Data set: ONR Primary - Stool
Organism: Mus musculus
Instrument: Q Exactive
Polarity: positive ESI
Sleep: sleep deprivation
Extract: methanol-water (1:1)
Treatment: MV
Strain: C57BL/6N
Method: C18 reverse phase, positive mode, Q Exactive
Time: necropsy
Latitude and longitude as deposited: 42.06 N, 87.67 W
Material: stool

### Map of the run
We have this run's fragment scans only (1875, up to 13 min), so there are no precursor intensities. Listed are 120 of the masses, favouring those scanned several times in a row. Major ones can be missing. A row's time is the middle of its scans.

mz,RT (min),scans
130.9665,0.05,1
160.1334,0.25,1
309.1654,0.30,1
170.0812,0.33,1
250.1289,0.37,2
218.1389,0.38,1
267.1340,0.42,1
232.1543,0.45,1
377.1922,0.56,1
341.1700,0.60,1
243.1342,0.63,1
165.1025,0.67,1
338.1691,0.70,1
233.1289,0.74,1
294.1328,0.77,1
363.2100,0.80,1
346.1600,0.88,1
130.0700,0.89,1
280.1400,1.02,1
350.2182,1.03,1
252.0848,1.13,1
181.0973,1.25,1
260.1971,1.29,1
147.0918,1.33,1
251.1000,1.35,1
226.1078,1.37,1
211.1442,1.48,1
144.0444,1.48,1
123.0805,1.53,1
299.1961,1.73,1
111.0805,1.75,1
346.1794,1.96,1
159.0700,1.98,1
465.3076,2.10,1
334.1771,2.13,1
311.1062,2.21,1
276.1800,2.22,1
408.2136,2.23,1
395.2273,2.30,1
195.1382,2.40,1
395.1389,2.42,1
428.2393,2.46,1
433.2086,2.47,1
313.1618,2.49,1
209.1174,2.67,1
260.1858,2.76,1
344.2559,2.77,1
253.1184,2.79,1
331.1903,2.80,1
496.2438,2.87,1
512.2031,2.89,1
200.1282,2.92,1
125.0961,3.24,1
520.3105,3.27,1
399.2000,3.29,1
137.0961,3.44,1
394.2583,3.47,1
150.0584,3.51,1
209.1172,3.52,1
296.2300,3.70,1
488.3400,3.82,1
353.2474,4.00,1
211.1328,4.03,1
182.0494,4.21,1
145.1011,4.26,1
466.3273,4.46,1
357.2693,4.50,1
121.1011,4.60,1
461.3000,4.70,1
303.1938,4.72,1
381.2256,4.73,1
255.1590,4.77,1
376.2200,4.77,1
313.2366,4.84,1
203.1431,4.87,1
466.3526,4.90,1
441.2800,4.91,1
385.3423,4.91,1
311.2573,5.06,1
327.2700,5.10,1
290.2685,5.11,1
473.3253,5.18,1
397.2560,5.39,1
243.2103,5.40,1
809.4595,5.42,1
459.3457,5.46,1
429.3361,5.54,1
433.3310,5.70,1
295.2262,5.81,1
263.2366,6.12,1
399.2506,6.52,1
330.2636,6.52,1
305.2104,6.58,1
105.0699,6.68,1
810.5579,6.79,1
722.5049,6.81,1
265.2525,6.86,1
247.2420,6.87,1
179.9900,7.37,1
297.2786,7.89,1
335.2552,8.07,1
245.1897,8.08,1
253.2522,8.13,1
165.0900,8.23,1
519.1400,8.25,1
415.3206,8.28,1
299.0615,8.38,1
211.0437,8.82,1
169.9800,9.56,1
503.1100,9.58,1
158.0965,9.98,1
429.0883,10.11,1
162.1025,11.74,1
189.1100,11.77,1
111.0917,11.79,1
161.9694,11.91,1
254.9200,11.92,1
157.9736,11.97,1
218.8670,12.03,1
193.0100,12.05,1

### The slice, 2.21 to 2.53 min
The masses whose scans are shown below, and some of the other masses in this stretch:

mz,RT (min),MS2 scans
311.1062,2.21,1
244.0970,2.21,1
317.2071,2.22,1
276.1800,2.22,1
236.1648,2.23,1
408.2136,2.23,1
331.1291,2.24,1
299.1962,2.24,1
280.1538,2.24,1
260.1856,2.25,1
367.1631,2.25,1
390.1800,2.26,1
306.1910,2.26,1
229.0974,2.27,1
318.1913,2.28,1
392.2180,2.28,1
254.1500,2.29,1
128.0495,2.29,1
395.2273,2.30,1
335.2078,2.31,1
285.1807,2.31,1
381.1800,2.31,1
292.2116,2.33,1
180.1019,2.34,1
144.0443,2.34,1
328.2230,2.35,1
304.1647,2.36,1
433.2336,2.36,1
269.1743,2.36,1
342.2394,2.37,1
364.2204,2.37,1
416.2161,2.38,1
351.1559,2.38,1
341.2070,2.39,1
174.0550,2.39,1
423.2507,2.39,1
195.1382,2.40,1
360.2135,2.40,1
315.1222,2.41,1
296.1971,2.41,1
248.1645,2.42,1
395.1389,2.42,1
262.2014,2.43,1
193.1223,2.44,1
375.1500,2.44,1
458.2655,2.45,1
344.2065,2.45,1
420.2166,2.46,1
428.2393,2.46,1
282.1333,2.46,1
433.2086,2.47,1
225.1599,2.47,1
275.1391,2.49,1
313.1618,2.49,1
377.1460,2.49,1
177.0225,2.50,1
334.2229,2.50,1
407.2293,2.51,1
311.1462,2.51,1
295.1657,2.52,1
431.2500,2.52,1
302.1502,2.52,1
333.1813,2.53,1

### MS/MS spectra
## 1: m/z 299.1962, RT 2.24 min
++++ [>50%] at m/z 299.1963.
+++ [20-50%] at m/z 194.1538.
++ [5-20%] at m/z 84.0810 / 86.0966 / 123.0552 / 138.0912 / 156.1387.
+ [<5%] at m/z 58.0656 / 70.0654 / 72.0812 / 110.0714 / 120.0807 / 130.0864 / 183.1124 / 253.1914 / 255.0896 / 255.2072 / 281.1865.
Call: Ion formula probably C15H27N2O4+. Estimated probability 0.89.
Peak formulas, by exact mass: 58.0656: C3H8N+; 70.0654: C4H8N+; 72.0812: C4H10N+; 84.0810: C5H10N+; 86.0966: C5H12N+; 120.0807: C8H10N+; 123.0552: C6H7N2O+; 130.0864: C6H12NO2+; 138.0912: C8H12NO+; 156.1387: C9H18NO+; 183.1124: C9H15N2O2+; 194.1538: C12H20NO+; 253.1914: C14H25N2O2+ (loss of CH2O2); 255.2072: C14H27N2O2+ (loss of CO2); 281.1865: C15H25N2O3+ (loss of H2O); 299.1963: C15H27N2O4+ (precursor)

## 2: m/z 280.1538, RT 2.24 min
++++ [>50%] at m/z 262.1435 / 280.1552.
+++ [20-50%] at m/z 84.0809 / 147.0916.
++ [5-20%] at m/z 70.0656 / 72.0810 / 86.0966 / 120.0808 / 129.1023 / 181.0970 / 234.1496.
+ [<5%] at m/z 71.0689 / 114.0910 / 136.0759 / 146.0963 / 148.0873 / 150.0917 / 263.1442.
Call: Composition C15H22NO4+; not identified further. Estimated probability 0.99.
Peak formulas, by exact mass: 70.0656: C4H8N+; 72.0810: C4H10N+; 84.0809: C5H10N+; 86.0966: C5H12N+; 114.0910: C6H12NO+; 120.0808: C8H10N+; 136.0759: C8H10NO+; 150.0917: C9H12NO+; 234.1496: C14H20NO2+ (loss of CH2O2); 262.1435: C15H20NO3+ (loss of H2O); 280.1552: C15H22NO4+ (precursor)

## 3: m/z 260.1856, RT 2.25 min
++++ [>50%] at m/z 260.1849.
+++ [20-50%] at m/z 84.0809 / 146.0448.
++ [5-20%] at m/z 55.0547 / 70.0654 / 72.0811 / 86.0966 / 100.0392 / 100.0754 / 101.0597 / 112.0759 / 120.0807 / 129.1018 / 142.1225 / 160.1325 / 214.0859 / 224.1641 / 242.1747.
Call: Composition C13H26NO4+; not identified further. Estimated probability 1.00.
Peak formulas, by exact mass: 55.0547: C4H7+; 70.0654: C4H8N+; 72.0811: C4H10N+; 84.0809: C5H10N+; 86.0966: C5H12N+; 100.0392: C4H6NO2+; 100.0754: C5H10NO+; 101.0597: C5H9O2+; 112.0759: C6H10NO+; 120.0807: C8H10N+; 142.1225: C8H16NO+; 146.0448: C5H8NO4+; 160.1325: C8H18NO2+; 224.1641: C13H22NO2+ (loss of 2 H2O); 242.1747: C13H24NO3+ (loss of H2O); 260.1849: C13H26NO4+ (precursor)

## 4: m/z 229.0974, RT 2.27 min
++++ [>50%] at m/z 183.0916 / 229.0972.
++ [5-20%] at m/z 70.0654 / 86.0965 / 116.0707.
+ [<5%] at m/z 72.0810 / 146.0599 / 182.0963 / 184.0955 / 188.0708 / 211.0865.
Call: Ion formula probably C13H13N2O2+. Estimated probability 0.76.
Peak formulas, by exact mass: 70.0654: C4H8N+; 183.0916: C12H11N2+ (loss of CH2O2); 188.0708: C11H10NO2+ (loss of C2H3N); 229.0972: C13H13N2O2+ (precursor)
Possible structures for C13H12N2O2 [M+H]+ (probability): CC1=NC(C(=O)O)Cc2c1[nH]c1ccccc21: 0.32; not listed: 0.68

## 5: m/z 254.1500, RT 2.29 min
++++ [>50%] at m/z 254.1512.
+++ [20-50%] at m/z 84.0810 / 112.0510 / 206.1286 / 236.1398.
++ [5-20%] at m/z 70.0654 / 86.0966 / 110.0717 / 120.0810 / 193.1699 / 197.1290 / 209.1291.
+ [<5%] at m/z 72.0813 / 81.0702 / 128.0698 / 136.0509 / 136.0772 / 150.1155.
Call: Ion formula probably C12H20N3O3+. Estimated probability 0.76.
Peak formulas, by exact mass: 70.0654: C4H8N+; 72.0813: C4H10N+; 81.0702: C6H9+; 84.0810: C5H10N+; 86.0966: C5H12N+; 110.0717: C5H8N3+; 112.0510: C4H6N3O+; 120.0810: C8H10N+; 128.0698: C6H10NO2+; 136.0509: C6H6N3O+; 150.1155: C9H14N2+•; 197.1290: C10H17N2O2+ (loss of C2H3NO); 206.1286: C11H16N3O+ (loss of CH4O2); 209.1291: C11H17N2O2+ (loss of CH3NO); 236.1398: C12H18N3O2+ (loss of H2O); 254.1512: C12H20N3O3+ (precursor)

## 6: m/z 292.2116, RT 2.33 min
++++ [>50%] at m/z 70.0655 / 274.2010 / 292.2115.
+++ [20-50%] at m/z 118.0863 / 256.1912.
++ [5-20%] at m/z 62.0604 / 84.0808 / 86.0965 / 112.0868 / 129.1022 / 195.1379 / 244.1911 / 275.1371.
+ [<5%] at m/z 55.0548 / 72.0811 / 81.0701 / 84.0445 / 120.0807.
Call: Ion C14H30NO5+, likely [M+H]+ of C14H29NO5; structure open. Estimated probability 0.91.
Peak formulas, by exact mass: 55.0548: C4H7+; 62.0604: C2H8NO+; 70.0655: C4H8N+; 72.0811: C4H10N+; 81.0701: C6H9+; 84.0445: C4H6NO+; 84.0808: C5H10N+; 86.0965: C5H12N+; 118.0863: C5H12NO2+; 120.0807: C8H10N+; 195.1379: C12H19O2+; 244.1911: C13H26NO3+ (loss of CH4O2); 256.1912: C14H26NO3+ (loss of 2 H2O); 274.2010: C14H28NO4+ (loss of H2O); 292.2115: C14H30NO5+ (precursor)

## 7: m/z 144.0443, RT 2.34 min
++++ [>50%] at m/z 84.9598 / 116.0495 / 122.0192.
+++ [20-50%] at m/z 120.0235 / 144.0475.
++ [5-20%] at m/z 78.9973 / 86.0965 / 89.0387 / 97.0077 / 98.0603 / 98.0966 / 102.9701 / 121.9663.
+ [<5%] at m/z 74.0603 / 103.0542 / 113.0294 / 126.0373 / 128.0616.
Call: Ion formula probably C9H6NO+. This scan alone may not settle the call. Much of the strong signal is not assigned to this ion.

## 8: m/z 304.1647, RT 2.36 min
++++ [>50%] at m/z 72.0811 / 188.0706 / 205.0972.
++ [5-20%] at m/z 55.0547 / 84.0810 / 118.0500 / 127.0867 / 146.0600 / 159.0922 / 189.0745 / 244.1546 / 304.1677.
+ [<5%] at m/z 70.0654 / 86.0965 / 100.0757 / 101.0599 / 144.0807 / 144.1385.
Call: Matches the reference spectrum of Val-trp. Formula C16H21N3O3, ion [M+H]+, structure CC(C)C(N)C(=O)NC(Cc1c[nH]c2ccccc12)C(=O)O. Class: Carboxylic acids and derivatives.
Peak formulas, by exact mass: 55.0547: C4H7+; 70.0654: C4H8N+; 72.0811: C4H10N+ valine immonium; 84.0810: C5H10N+; 86.0965: C5H12N+; 127.0867: C6H11N2O+; 144.0807: C10H10N+; 146.0600: C9H8NO+; 159.0922: C10H11N2+ tryptophan immonium; 188.0706: C11H10NO2+ (piece *C(Cc1c[nH]c2ccccc12)C(=O)O); 205.0972: C11H13N2O2+ (piece *NC(Cc1c[nH]c2ccccc12)C(=O)O); 304.1677: C16H22N3O3+ (precursor)

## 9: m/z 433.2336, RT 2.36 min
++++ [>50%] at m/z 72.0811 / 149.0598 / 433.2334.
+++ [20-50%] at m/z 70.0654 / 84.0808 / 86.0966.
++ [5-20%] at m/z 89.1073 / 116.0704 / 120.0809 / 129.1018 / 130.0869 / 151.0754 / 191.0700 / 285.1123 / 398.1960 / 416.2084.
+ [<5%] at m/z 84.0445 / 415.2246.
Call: Composition C23H33N2O6+; not identified further. Estimated probability 0.99.
Peak formulas, by exact mass: 70.0654: C4H8N+; 72.0811: C4H10N+; 84.0445: C4H6NO+; 84.0808: C5H10N+; 86.0966: C5H12N+; 89.1073: C4H13N2+; 116.0704: C5H10NO2+; 120.0809: C8H10N+; 129.1018: C6H13N2O+; 130.0869: C6H12NO2+; 149.0598: C9H9O2+; 151.0754: C9H11O2+; 191.0700: C11H11O3+; 285.1123: C17H17O4+; 398.1960: C23H28NO5+ (loss of H2O + NH3); 415.2246: C23H31N2O5+ (loss of H2O); 416.2084: C23H30NO6+ (loss of NH3); 433.2334: C23H33N2O6+ (precursor)

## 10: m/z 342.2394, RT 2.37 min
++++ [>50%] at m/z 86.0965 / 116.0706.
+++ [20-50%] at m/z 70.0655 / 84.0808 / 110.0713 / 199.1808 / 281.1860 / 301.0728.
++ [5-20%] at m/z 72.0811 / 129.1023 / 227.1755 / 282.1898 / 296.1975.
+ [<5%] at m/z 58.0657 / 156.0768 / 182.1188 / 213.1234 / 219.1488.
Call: Tentatively Ile-Ile-Pro, CCC(C)C(N)C(=O)NC(C(=O)N1CCCC1C(=O)O)C(C)CC or a related isomer (C17H31N3O4, [M+H]+). Estimated probability 0.52. Class: Carboxylic acids and derivatives.
Peak formulas, by exact mass: 70.0655: C4H8N+; 72.0811: C4H10N+; 84.0808: C5H10N+; 86.0965: C5H12N+; 110.0713: C5H8N3+; 116.0706: C5H10NO2+; 129.1023: C6H13N2O+; 156.0768: C6H10N3O2+; 199.1808: C11H23N2O+; 227.1755: C12H23N2O2+; 281.1860: C15H25N2O3+ (loss of C2H7NO); 296.1975: C15H26N3O3+ (loss of C2H6O)
Possible structures for C17H31N3O4 [M+H]+ (probability): Ile-Ile-Pro, CCC(C)C(N)C(=O)NC(C(=O)N1CCCC1C(=O)O)C(C)CC: 0.24; Ile-Leu-Pro, CCC(C)C(N)C(=O)NC(CC(C)C)C(=O)N1CCCC1C(=O)O: 0.08; Leu-Ile-Pro, CCC(C)C(NC(=O)C(N)CC(C)C)C(=O)N1CCCC1C(=O)O: 0.05; Leu-Leu-Pro, CC(C)CC(N)C(=O)NC(CC(C)C)C(=O)N1CCCC1C(=O)O: 0.05; not listed: 0.58

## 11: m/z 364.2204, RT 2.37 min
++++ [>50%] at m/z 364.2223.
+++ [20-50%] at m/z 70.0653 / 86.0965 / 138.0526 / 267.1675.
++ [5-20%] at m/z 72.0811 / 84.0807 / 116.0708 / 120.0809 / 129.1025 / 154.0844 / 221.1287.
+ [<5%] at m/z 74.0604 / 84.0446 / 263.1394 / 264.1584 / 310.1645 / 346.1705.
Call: Comes out with scan 10, and together they fit one molecule, C17H31N3O4, as [M+H]+ there and [M+Na]+ here. So this ion is probably C17H31N3NaO4+.
Peak formulas, by exact mass: 70.0653: C4H8N+; 72.0811: C4H10N+; 74.0604: C3H8NO+; 84.0446: C4H6NO+; 84.0807: C5H10N+; 86.0965: C5H12N+; 116.0708: C5H10NO2+; 120.0809: C8H10N+; 129.1025: C6H13N2O+; 138.0526: C5H9NNaO2+; 154.0844: C6H13NNaO2+; 221.1287: C12H17N2O2+; 263.1394: C14H19N2O3+; 264.1584: C15H22NO3+; 267.1675: C12H24N2NaO3+ (loss of C5H7NO); 364.2223: C17H31N3NaO4+ (precursor)
Possible structures for C17H31N3O4 [M+Na]+ (probability): Ile-Leu-Pro, CCC(C)C(N)C(=O)NC(CC(C)C)C(=O)N1CCCC1C(=O)O: 0.06; Ile-Ile-Pro, CCC(C)C(N)C(=O)NC(C(=O)N1CCCC1C(=O)O)C(C)CC: 0.05; not listed: 0.89

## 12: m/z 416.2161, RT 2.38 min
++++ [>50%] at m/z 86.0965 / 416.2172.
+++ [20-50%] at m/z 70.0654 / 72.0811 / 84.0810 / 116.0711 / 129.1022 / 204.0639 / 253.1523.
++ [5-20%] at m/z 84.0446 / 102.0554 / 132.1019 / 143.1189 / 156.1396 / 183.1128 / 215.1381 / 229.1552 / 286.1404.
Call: Tentatively Leu-Val-Tyr, CC(C)CC(N)C(=O)NC(C(=O)NC(Cc1ccc(O)cc1)C(=O)O)C(C)C or a related isomer (C20H31N3O5, [M+Na]+). Estimated probability 0.51. Class: Polypeptides. This ion alone may not settle the call.
Peak formulas, by exact mass: 70.0654: C4H8N+; 72.0811: C4H10N+; 84.0446: C4H6NO+; 84.0810: C5H10N+; 86.0965: C5H12N+; 102.0554: C4H8NO2+; 116.0711: C5H10NO2+; 129.1022: C6H13N2O+; 132.1019: C6H14NO2+; 143.1189: C7H15N2O+; 183.1128: C9H15N2O2+; 204.0639: C9H11NNaO3+; 215.1381: C10H19N2O3+; 229.1552: C11H21N2O3+; 253.1523: C11H22N2NaO3+; 416.2172: C20H31N3NaO5+ (precursor)

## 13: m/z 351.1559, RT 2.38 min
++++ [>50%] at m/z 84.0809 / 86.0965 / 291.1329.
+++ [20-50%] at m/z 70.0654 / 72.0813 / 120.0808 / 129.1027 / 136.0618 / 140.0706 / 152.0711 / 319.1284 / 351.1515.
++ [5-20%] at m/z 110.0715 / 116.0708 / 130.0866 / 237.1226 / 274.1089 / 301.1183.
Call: Ion formula probably C17H23N2O6+. Estimated probability 0.78.
Peak formulas, by exact mass: 70.0654: C4H8N+; 72.0813: C4H10N+; 84.0809: C5H10N+; 86.0965: C5H12N+; 116.0708: C5H10NO2+; 120.0808: C8H10N+; 129.1027: C6H13N2O+; 130.0866: C6H12NO2+; 140.0706: C7H10NO2+; 152.0711: C8H10NO2+; 237.1226: C12H17N2O3+; 291.1329: C15H19N2O4+ (loss of C2H4O2); 301.1183: C16H17N2O4+; 319.1284: C16H19N2O5+ (loss of CH4O); 351.1515: C17H23N2O6+ (precursor)

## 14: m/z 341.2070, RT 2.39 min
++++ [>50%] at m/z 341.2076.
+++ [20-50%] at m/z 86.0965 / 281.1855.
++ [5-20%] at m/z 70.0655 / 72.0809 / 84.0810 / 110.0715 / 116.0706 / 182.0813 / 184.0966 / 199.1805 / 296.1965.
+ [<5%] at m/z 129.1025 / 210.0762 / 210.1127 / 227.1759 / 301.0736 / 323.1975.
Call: C17H29N2O5+ fits the precursor's mass; [M+H]+ of C17H28N2O5. Structure not assigned.
Peak formulas, by exact mass: 70.0655: C4H8N+; 72.0809: C4H10N+; 84.0810: C5H10N+; 86.0965: C5H12N+; 116.0706: C5H10NO2+; 129.1025: C6H13N2O+; 182.0813: C9H12NO3+; 184.0966: C9H14NO3+; 199.1805: C11H23N2O+; 210.0762: C10H12NO4+; 210.1127: C11H16NO3+; 227.1759: C12H23N2O2+; 281.1855: C15H25N2O3+ (loss of C2H4O2); 323.1975: C17H27N2O4+ (loss of H2O); 341.2076: C17H29N2O5+ (precursor)

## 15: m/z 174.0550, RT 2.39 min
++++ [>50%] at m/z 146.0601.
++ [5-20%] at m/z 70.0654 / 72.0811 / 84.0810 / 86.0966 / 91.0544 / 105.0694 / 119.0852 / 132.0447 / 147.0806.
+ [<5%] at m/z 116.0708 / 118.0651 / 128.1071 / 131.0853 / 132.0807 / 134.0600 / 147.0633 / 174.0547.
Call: Composition C10H8NO2+; not identified further. Estimated probability 1.00.
Peak formulas, by exact mass: 91.0544: C7H7+ (loss of C3HNO2); 132.0447: C8H6NO+ (loss of C2H2O); 146.0601: C9H8NO+ (loss of CO); 174.0547: C10H8NO2+ (precursor)
Possible structures (probability): (2-oxo-2,3-dihydro-1H-indol-3-yl)acetic acid, O=C(O)CC1C(O)=Nc2ccccc21 as [M+H-H2O]+: 0.26; N-Phenylmaleimide, O=C1C=CC(=O)N1c1ccccc1 as [M+H]+: 0.04; not listed: 0.70

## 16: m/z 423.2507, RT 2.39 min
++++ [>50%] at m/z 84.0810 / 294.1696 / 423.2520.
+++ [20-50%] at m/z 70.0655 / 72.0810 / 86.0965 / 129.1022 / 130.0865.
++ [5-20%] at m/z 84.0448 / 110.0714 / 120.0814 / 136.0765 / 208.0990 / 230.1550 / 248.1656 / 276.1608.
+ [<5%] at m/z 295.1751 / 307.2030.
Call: By mass alone: 136.0765 C8H10NO+, 130.0865 C6H12NO2+, 129.1022 C6H13N2O+, 120.0814 C8H10N+, 110.0714 C5H8N3+, 86.0965 C5H12N+, 84.0810 C5H10N+, 84.0448 C4H6NO+, 72.0810 C4H10N+, 70.0655 C4H8N+. Often a marker: 86.0965 (leucine or isoleucine immonium), 84.0810 (lysine or pipecolate immonium), 70.0655 (proline immonium); isomers are possible.

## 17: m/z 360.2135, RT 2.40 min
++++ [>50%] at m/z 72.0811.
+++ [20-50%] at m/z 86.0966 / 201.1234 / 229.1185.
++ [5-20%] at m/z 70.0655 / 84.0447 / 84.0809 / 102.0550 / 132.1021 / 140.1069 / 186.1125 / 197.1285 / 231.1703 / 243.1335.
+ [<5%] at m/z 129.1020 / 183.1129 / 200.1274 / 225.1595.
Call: Ion C16H30N3O6+, likely [M+H]+ of C16H29N3O6; structure open. Estimated probability 0.98.
Peak formulas, by exact mass: 70.0655: C4H8N+; 72.0811: C4H10N+; 84.0447: C4H6NO+; 84.0809: C5H10N+; 86.0966: C5H12N+; 102.0550: C4H8NO2+; 132.1021: C6H14NO2+; 140.1069: C8H14NO+; 183.1129: C9H15N2O2+; 186.1125: C9H16NO3+; 197.1285: C10H17N2O2+; 201.1234: C9H17N2O3+; 225.1595: C12H21N2O2+; 229.1185: C10H17N2O4+; 231.1703: C11H23N2O3+; 243.1335: C11H19N2O4+

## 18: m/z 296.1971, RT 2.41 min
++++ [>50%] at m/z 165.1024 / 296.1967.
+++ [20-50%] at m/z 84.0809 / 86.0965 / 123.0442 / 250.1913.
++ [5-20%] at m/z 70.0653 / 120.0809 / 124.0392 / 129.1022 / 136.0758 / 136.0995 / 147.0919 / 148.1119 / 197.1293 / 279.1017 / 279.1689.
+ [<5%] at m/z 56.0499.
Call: Composition C15H26N3O3+; not identified further. Estimated probability 0.97.
Peak formulas, by exact mass: 56.0499: C3H6N+; 70.0653: C4H8N+; 84.0809: C5H10N+; 86.0965: C5H12N+; 120.0809: C8H10N+; 123.0442: C7H7O2+; 124.0392: C6H6NO2+; 129.1022: C6H13N2O+; 136.0758: C8H10NO+; 136.0995: C8H12N2+•; 147.0919: C9H11N2+; 148.1119: C10H14N+; 165.1024: C9H13N2O+; 197.1293: C10H17N2O2+ (loss of C5H9NO); 250.1913: C14H24N3O+ (loss of CH2O2); 296.1967: C15H26N3O3+ (precursor)

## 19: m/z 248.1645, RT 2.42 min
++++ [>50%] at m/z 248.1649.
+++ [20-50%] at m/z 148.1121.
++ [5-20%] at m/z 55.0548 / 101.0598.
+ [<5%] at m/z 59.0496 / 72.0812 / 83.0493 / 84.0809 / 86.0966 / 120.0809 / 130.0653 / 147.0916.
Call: Composition C15H22NO2+; not identified further. Estimated probability 1.00.
Peak formulas, by exact mass: 55.0548: C4H7+; 59.0496: C3H7O+; 72.0812: C4H10N+; 83.0493: C5H7O+; 84.0809: C5H10N+; 86.0966: C5H12N+; 101.0598: C5H9O2+; 120.0809: C8H10N+; 130.0653: C9H8N+; 148.1121: C10H14N+; 248.1649: C15H22NO2+ (precursor)

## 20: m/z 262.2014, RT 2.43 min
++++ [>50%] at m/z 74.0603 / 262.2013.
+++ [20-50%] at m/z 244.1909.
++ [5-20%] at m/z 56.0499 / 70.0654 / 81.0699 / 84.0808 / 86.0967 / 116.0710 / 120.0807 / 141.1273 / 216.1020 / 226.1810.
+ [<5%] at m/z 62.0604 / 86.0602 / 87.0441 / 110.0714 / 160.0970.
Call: Ion C13H28NO4+, likely [M+H]+ of C13H27NO4; structure open. Estimated probability 0.83.
Peak formulas, by exact mass: 56.0499: C3H6N+; 62.0604: C2H8NO+; 70.0654: C4H8N+; 74.0603: C3H8NO+; 81.0699: C6H9+; 84.0808: C5H10N+; 86.0602: C4H8NO+; 86.0967: C5H12N+; 87.0441: C4H7O2+; 116.0710: C5H10NO2+; 120.0807: C8H10N+; 141.1273: C9H17O+; 160.0970: C7H14NO3+; 226.1810: C13H24NO2+ (loss of 2 H2O); 244.1909: C13H26NO3+ (loss of H2O); 262.2013: C13H28NO4+ (precursor)

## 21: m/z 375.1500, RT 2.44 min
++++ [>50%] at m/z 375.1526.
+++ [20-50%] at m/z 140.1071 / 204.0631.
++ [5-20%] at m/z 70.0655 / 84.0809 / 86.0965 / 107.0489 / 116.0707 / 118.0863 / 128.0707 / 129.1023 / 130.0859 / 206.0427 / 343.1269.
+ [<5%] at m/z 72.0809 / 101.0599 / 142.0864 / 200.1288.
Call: Ranked ion formulas (unconfirmed): C14H23N4O8+, score 0.08. By mass alone: 142.0864 C7H12NO2+, 140.1071 C8H14NO+, 129.1023 C6H13N2O+, 128.0707 C6H10NO2+, 118.0863 C5H12NO2+, 116.0707 C5H10NO2+, 101.0599 C5H9O2+, 86.0965 C5H12N+, 84.0809 C5H10N+, 72.0809 C4H10N+, 70.0655 C4H8N+. Often a marker: 86.0965 (leucine or isoleucine immonium), 84.0809 (lysine or pipecolate immonium), 70.0655 (proline immonium); isomers are possible.

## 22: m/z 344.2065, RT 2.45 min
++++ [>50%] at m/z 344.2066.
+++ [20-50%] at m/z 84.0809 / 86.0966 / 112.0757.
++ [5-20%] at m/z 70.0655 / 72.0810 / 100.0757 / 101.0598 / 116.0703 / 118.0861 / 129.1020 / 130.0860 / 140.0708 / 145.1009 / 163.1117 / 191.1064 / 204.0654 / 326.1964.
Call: Ion formula probably C17H30NO6+. This ion alone may not settle the call. Estimated probability 0.69.
Peak formulas, by exact mass: 70.0655: C4H8N+; 72.0810: C4H10N+; 84.0809: C5H10N+; 86.0966: C5H12N+; 100.0757: C5H10NO+; 101.0598: C5H9O2+; 112.0757: C6H10NO+; 116.0703: C5H10NO2+; 118.0861: C5H12NO2+; 130.0860: C6H12NO2+; 140.0708: C7H10NO2+; 145.1009: C11H13+; 163.1117: C11H15O+; 326.1964: C17H28NO5+ (loss of H2O); 344.2066: C17H30NO6+ (precursor)

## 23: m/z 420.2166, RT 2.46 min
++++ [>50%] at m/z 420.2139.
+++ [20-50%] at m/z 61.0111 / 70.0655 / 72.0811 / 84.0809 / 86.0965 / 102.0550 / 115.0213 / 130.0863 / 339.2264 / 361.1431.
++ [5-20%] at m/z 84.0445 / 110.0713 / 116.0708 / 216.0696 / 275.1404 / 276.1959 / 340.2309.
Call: Ranked ion formulas (unconfirmed): C18H34N3O6S+, score 0.28. Neutral losses: C3H9N to 361.1431. By mass alone: 130.0863 C6H12NO2+, 116.0708 C5H10NO2+, 110.0713 C5H8N3+, 102.0550 C4H8NO2+, 86.0965 C5H12N+, 84.0809 C5H10N+, 84.0445 C4H6NO+, 72.0811 C4H10N+, 70.0655 C4H8N+. Often a marker: 110.0713 (histidine immonium), 86.0965 (leucine or isoleucine immonium), 84.0809 (lysine or pipecolate immonium); isomers are possible.

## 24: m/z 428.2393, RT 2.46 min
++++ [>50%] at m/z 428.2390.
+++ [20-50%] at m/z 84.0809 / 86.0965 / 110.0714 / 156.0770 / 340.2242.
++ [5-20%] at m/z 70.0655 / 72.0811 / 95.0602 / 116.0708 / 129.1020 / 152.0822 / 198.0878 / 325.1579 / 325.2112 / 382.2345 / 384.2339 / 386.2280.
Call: Ion formula probably C20H34N3O7+. This ion alone may not settle the call. Estimated probability 0.53.
Peak formulas, by exact mass: 70.0655: C4H8N+; 72.0811: C4H10N+; 84.0809: C5H10N+; 86.0965: C5H12N+; 95.0602: C5H7N2+; 110.0714: C5H8N3+; 116.0708: C5H10NO2+; 129.1020: C6H13N2O+; 152.0822: C7H10N3O+; 156.0770: C6H10N3O2+; 198.0878: C8H12N3O3+; 325.2112: C17H29N2O4+; 340.2242: C17H30N3O4+ (loss of C3H4O3); 382.2345: C19H32N3O5+ (loss of CH2O2); 386.2280: C18H32N3O6+ (loss of C2H2O); 428.2390: C20H34N3O7+ (precursor)

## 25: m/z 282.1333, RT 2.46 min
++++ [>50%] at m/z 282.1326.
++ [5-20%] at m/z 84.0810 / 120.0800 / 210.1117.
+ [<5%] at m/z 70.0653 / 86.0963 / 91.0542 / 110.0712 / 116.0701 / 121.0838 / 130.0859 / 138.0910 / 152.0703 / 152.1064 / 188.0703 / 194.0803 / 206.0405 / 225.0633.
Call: Ion formula probably C14H20NO5+. This scan alone may not settle the call. Estimated probability 0.74.
Peak formulas, by exact mass: 70.0653: C4H8N+; 84.0810: C5H10N+; 86.0963: C5H12N+; 91.0542: C7H7+; 116.0701: C5H10NO2+; 120.0800: C8H10N+; 130.0859: C6H12NO2+; 138.0910: C8H12NO+; 152.0703: C8H10NO2+; 152.1064: C9H14NO+; 188.0703: C11H10NO2+; 194.0803: C10H12NO3+ (loss of C4H8O2); 210.1117: C11H16NO3+ (loss of C3H4O2); 225.0633: C10H11NO5+•; 282.1326: C14H20NO5+ (precursor)

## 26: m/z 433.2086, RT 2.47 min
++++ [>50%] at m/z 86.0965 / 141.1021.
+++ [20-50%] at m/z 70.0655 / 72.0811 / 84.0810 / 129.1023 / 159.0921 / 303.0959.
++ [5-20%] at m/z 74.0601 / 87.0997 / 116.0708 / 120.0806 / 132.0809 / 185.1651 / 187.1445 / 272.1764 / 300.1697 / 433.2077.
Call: Tentatively CCC(C)C(N)C(=O)NC(Cc1c[nH]c2ccccc12)C(=O)NC(CC(=O)O)C(=O)O or a related isomer (C21H28N4O6, [M+H]+). Estimated probability 0.52. Class: Polypeptides.
Peak formulas, by exact mass: 70.0655: C4H8N+; 72.0811: C4H10N+; 74.0601: C3H8NO+; 84.0810: C5H10N+; 86.0965: C5H12N+; 116.0708: C5H10NO2+; 120.0806: C8H10N+; 129.1023: C6H13N2O+; 132.0809: C9H10N+; 141.1021: C7H13N2O+; 159.0921: C10H11N2+; 185.1651: C10H21N2O+; 187.1445: C9H19N2O2+; 272.1764: C16H22N3O+; 300.1697: C17H22N3O2+; 433.2077: C21H29N4O6+ (precursor)
Possible structures for C21H28N4O6 [M+H]+ (probability): CCC(C)C(N)C(=O)NC(Cc1c[nH]c2ccccc12)C(=O)NC(CC(=O)O)C(=O)O: 0.34; CC(C)CC(N)C(=O)NC(Cc1c[nH]c2ccccc12)C(=O)NC(CC(=O)O)C(=O)O: 0.17; not listed: 0.49

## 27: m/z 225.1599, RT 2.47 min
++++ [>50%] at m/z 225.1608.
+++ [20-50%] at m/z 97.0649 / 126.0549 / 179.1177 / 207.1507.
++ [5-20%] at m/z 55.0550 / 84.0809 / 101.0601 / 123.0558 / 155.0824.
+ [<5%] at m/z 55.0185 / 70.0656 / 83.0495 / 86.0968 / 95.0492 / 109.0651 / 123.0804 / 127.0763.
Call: Composition C12H21N2O2+; not identified further. Estimated probability 0.95.
Peak formulas, by exact mass: 55.0185: C3H3O+; 55.0550: C4H7+; 70.0656: C4H8N+; 83.0495: C5H7O+; 84.0809: C5H10N+; 86.0968: C5H12N+; 95.0492: C6H7O+; 97.0649: C6H9O+; 101.0601: C5H9O2+; 109.0651: C7H9O+; 123.0558: C6H7N2O+; 123.0804: C8H11O+; 126.0549: C6H8NO2+ (loss of C6H13N); 127.0763: C7H11O2+ (loss of C5H10N2); 155.0824: C7H11N2O2+ (loss of C5H10); 179.1177: C10H15N2O+ (loss of C2H6O); 225.1608: C12H21N2O2+ (precursor)

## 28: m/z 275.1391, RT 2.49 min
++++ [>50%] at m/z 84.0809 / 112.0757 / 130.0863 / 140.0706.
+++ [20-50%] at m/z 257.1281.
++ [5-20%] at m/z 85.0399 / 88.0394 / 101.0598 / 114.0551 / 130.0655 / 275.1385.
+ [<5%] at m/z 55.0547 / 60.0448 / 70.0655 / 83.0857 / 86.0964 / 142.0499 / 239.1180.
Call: Composition C15H19N2O3+; not identified further. Estimated probability 0.98.
Peak formulas, by exact mass: 55.0547: C4H7+; 60.0448: C2H6NO+; 84.0809: C5H10N+; 85.0399: C3H5N2O+; 86.0964: C5H12N+; 88.0394: C3H6NO2+; 101.0598: C5H9O2+; 112.0757: C6H10NO+; 114.0551: C5H8NO2+; 130.0655: C9H8N+; 130.0863: C6H12NO2+; 140.0706: C7H10NO2+; 239.1180: C15H15N2O+ (loss of 2 H2O); 257.1281: C15H17N2O2+ (loss of H2O); 275.1385: C15H19N2O3+ (precursor)

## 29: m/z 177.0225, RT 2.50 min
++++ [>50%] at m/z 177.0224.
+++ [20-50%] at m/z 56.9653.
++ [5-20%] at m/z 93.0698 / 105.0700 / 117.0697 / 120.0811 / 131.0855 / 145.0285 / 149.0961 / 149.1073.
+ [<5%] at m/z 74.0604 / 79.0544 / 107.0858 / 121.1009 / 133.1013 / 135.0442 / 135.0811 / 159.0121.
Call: Neutral losses: H2O to 159.0121. By mass alone: 79.0544 C6H7+.

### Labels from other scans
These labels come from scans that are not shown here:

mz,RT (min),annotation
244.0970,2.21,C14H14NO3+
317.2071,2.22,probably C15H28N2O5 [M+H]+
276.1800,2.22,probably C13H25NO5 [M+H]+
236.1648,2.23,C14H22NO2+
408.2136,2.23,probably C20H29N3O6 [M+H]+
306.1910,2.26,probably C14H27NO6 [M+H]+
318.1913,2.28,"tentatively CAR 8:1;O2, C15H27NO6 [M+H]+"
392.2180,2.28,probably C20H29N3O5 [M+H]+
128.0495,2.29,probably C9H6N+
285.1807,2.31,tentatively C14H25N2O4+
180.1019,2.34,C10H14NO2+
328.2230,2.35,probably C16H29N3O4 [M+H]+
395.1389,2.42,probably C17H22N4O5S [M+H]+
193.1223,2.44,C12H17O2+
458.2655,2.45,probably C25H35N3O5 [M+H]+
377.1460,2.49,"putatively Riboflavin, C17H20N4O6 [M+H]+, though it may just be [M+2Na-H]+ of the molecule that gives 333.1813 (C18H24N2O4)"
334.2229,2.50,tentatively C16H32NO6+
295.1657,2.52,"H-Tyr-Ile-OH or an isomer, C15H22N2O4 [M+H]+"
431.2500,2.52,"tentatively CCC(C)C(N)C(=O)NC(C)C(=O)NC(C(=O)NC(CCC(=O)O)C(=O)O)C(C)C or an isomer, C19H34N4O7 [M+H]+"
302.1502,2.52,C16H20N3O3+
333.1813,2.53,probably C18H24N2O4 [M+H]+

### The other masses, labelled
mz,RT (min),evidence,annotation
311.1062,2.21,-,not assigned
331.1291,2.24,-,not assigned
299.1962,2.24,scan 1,tentatively C15H27N2O4+
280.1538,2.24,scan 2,C15H22NO4+
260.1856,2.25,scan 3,C13H26NO4+
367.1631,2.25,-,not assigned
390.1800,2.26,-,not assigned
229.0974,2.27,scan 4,tentatively C13H13N2O2+
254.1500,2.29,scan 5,tentatively C12H20N3O3+
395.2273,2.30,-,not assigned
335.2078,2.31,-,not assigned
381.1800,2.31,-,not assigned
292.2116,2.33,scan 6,probably C14H29NO5 [M+H]+
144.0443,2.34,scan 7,tentatively C9H6NO+ (the spectrum may be mixed)
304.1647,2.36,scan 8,"putatively Val-trp, C16H21N3O3 [M+H]+"
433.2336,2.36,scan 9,C23H33N2O6+
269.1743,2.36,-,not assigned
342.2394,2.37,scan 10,"tentatively Ile-Ile-Pro or an isomer, C17H31N3O4 [M+H]+"
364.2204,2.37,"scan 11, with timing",probably [M+Na]+ of the molecule that gives 342.2394 (tentatively Ile-Ile-Pro or an isomer)
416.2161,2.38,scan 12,"tentatively Leu-Val-Tyr or an isomer, C20H31N3O5 [M+Na]+"
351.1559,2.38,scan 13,tentatively C17H23N2O6+
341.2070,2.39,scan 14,probably C17H28N2O5 [M+H]+
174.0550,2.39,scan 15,C10H8NO2+
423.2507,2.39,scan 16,not assigned
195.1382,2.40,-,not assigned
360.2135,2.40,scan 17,probably C16H29N3O6 [M+H]+
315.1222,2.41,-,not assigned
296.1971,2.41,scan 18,C15H26N3O3+
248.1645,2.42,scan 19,C15H22NO2+
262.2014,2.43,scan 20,probably C13H27NO4 [M+H]+
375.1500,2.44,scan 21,not assigned
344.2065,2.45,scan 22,tentatively C17H30NO6+
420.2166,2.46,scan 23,not assigned
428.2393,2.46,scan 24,tentatively C20H34N3O7+
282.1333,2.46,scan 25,tentatively C14H20NO5+
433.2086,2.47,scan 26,"tentatively CCC(C)C(N)C(=O)NC(Cc1c[nH]c2ccccc12)C(=O)NC(CC(=O)O)C(=O)O or an isomer, C21H28N4O6 [M+H]+"
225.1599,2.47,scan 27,C12H21N2O2+
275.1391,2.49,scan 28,C15H19N2O3+
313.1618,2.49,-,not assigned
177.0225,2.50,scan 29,not assigned
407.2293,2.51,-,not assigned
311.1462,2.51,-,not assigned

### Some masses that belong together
- At 2.37 min, 2 masses probably come from one molecule, tentatively Ile-Ile-Pro or an isomer (C17H31N3O4): 342.2394 [M+H]+ and 364.2204 [M+Na]+.